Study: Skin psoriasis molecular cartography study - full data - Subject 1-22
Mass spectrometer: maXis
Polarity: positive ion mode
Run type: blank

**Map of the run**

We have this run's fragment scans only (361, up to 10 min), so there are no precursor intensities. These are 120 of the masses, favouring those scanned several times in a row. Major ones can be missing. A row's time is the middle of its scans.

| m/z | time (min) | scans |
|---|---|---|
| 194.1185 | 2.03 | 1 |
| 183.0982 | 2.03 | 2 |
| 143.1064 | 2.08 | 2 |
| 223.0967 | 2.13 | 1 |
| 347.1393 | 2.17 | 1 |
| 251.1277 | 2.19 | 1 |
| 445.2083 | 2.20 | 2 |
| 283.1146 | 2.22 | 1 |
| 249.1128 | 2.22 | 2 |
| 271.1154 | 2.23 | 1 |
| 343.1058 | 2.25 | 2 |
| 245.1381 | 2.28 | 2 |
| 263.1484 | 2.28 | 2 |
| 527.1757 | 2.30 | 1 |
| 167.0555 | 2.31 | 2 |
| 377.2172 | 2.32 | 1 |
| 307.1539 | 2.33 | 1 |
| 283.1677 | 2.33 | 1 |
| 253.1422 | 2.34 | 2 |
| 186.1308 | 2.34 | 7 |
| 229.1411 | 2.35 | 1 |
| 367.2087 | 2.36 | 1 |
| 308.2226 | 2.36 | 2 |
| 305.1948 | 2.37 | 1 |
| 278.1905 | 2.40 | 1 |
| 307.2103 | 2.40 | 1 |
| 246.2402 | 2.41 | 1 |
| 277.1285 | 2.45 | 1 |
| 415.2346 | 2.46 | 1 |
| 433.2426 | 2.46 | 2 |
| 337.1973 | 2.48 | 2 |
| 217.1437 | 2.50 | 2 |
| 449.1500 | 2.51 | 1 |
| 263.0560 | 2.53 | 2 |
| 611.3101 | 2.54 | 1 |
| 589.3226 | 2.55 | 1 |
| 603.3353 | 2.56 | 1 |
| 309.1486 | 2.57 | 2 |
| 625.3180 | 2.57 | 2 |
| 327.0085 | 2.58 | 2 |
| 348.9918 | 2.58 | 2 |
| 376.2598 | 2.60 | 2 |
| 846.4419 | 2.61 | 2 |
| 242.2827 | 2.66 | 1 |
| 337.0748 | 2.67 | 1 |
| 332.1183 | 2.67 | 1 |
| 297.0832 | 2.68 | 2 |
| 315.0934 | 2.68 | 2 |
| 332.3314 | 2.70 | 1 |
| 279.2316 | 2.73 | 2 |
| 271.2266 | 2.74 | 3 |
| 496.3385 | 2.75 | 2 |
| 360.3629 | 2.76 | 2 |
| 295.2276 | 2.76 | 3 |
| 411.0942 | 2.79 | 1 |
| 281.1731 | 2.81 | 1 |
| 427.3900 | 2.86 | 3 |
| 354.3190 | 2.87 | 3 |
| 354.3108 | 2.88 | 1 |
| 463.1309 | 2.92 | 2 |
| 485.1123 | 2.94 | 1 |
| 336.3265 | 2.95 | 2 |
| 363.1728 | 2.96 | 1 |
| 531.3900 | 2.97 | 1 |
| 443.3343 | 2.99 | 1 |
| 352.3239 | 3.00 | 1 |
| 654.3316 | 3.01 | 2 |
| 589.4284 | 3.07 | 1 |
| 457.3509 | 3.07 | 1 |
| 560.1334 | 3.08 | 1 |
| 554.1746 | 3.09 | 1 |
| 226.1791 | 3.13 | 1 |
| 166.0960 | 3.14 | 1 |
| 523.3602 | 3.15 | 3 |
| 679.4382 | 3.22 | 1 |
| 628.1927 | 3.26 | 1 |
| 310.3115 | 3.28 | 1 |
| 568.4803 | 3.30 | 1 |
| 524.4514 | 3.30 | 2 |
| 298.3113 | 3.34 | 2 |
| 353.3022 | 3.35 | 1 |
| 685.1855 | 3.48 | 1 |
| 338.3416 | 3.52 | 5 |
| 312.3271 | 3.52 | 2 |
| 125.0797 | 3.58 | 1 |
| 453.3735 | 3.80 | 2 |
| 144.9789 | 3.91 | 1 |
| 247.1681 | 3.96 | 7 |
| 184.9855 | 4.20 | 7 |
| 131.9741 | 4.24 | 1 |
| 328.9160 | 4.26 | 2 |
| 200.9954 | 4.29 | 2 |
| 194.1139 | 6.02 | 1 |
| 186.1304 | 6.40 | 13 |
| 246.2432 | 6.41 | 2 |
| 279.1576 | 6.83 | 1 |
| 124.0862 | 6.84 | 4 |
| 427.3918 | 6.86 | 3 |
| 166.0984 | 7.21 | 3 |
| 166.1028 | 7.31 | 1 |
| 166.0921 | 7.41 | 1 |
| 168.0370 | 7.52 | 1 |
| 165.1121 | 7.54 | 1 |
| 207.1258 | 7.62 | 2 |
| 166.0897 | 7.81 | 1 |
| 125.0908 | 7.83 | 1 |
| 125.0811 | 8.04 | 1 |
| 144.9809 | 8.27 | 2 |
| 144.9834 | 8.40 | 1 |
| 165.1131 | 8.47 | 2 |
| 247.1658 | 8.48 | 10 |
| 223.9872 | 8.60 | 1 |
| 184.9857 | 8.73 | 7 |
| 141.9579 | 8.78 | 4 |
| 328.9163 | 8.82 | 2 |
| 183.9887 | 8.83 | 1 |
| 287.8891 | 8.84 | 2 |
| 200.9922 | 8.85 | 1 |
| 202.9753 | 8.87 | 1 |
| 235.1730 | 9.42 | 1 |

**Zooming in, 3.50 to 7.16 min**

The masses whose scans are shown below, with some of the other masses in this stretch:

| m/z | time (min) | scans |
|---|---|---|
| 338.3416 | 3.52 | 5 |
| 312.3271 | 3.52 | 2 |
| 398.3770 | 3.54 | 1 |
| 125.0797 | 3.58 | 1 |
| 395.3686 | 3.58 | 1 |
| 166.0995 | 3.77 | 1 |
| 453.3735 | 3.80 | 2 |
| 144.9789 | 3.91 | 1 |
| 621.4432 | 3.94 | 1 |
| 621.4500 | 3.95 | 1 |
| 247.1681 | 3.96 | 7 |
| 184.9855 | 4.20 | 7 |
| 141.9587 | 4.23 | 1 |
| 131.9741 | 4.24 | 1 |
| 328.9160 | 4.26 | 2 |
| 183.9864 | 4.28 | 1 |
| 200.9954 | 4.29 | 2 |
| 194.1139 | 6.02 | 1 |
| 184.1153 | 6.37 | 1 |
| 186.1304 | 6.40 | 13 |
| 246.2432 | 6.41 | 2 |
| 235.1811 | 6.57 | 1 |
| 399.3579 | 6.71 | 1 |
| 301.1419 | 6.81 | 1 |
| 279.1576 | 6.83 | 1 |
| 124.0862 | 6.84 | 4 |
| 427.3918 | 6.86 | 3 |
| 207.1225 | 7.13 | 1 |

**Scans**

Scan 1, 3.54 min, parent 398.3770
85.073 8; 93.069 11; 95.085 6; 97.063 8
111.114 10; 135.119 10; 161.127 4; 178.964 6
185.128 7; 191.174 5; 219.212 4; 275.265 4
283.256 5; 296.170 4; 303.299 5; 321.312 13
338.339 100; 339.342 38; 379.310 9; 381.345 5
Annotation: By mass alone: 95.085 C7H11+, 93.069 C7H9+.

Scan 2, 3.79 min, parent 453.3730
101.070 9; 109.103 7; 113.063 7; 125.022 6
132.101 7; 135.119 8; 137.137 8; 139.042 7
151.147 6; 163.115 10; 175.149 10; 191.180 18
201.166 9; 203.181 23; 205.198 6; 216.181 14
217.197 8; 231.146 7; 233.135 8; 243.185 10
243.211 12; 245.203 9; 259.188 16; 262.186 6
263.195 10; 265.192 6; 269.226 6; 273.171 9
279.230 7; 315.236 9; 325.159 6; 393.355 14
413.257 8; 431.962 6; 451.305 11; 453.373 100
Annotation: Tentative composition C31H49O2+.

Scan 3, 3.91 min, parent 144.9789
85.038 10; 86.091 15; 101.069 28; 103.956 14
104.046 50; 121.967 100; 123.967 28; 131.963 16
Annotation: Reads as inorganic or metal-containing ion. This scan alone may not settle the call. (p = 0.64)

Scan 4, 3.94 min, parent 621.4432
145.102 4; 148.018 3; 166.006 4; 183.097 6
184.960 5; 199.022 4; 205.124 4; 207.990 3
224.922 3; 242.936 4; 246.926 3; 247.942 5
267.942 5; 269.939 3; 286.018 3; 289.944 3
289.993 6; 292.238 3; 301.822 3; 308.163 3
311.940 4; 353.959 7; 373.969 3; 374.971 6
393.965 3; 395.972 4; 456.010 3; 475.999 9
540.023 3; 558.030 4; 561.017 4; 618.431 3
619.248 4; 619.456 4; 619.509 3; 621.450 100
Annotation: Tentative composition C38H62NaO5+. This ion alone may not settle the call.

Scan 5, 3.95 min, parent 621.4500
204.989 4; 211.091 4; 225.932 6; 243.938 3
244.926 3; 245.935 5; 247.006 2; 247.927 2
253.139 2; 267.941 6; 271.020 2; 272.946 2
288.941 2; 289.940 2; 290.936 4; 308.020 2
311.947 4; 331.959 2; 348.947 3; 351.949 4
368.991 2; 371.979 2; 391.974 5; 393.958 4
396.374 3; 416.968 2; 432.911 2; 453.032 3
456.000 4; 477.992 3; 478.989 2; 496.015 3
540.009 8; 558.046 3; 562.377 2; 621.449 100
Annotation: Tentative composition C38H62NaO5+. This ion alone may not settle the call.

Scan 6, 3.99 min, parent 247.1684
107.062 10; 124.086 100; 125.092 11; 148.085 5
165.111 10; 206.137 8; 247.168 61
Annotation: Tentative composition C16H23O2+. This scan alone may not settle the call. Much of the strong signal is not assigned to this ion.

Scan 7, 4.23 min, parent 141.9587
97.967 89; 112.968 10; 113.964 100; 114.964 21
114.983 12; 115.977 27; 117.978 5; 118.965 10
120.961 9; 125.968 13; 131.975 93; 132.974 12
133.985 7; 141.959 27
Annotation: Reads as inorganic or metal-containing ion. (p = 0.80)

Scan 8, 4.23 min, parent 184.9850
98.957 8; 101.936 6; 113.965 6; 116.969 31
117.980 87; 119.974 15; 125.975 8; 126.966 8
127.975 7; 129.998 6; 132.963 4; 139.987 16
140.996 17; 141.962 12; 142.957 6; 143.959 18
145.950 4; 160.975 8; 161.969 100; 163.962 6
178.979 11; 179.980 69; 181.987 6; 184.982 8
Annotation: Reads as inorganic or metal-containing ion. (p = 0.80)

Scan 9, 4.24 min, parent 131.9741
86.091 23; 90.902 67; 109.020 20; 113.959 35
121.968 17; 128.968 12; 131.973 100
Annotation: Reads as inorganic or metal-containing ion. (p = 0.80)

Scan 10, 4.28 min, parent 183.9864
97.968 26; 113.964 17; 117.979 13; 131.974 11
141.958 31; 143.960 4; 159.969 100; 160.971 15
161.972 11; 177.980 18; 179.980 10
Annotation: Reads as inorganic or metal-containing ion. (p = 0.80)

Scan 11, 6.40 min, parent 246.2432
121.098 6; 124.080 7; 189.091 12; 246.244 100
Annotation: Tentative composition C14H32NO2+.

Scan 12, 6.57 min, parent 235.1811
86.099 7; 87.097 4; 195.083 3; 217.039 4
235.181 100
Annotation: Tentative composition C14H23N2O+.

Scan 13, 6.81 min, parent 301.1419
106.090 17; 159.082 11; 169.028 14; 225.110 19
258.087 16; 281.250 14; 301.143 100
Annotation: The ion is C16H22NaO4+. This ion alone may not settle the call.

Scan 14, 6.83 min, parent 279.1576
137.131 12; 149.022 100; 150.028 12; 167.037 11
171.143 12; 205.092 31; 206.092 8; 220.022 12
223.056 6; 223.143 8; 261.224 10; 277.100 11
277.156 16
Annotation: Tentatively Dibutyl phthalate, CCCCOC(=O)c1ccccc1C(=O)OCCCC or a related isomer (C16H22O4, [M+H]+).

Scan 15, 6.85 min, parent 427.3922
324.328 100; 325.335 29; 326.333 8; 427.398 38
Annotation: Tentatively carboxymethyl-dimethyl-[3-(octadecanoylamino)propyl]azanium, CCCCCCCCCCCCCCCCCC(=O)NCCC[N+](C)(C)CC(=O)[O-] or a related isomer (C25H50N2O3, [M+H]+). (p = 0.67).
Peaks: 324.328 = C21H42NO+ (C4H9NO2 lost)

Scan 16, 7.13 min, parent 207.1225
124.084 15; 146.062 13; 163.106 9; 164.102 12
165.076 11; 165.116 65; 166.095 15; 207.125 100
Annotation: Tentative composition C10H15N4O+. This scan alone may not settle the call.

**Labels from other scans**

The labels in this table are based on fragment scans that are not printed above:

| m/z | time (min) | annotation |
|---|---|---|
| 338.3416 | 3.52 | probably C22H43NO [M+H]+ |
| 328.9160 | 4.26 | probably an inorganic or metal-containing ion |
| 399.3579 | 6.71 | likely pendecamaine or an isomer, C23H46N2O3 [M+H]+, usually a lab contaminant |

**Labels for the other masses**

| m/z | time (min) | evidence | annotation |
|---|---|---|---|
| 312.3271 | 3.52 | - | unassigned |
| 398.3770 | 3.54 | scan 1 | unassigned |
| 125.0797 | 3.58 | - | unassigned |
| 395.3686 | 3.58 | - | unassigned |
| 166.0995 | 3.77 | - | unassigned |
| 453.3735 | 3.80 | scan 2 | tentatively C31H49O2+ |
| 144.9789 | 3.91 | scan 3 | probably an inorganic or metal-containing ion |
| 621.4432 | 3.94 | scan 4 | tentatively C38H62NaO5+ |
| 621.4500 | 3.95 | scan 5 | tentatively C38H62NaO5+ |
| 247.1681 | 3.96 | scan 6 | tentatively C16H23O2+ (the spectrum may be mixed) |
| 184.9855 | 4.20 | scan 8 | probably an inorganic or metal-containing ion |
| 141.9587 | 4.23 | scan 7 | probably an inorganic or metal-containing ion |
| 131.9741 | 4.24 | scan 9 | probably an inorganic or metal-containing ion |
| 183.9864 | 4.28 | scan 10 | probably an inorganic or metal-containing ion |
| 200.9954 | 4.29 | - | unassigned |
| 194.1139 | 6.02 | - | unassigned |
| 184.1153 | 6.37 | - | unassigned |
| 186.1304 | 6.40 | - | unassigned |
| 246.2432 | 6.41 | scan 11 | tentatively C14H32NO2+ |
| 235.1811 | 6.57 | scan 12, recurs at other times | tentatively C14H23N2O+ (perhaps background, or a peak's tail) |
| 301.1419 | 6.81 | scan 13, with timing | probably [M+Na]+ of the molecule that gives 279.1576 (tentatively Dibutyl phthalate or an isomer), usually a lab contaminant |
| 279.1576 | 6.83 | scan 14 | tentatively Dibutyl phthalate or an isomer, C16H22O4 [M+H]+, usually a lab contaminant |
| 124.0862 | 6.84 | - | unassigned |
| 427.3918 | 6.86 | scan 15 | tentatively carboxymethyl-dimethyl-[3-(octadecanoylamino)propyl]azanium or an isomer, C25H50N2O3 [M+H]+, usually a lab contaminant |
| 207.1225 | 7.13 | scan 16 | tentatively C10H15N4O+ |

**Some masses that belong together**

- At 6.83 min, 2 masses probably come from one molecule, tentatively Dibutyl phthalate or an isomer (C16H22O4), usually a lab contaminant: 279.1576 [M+H]+ and 301.1419 [M+Na]+.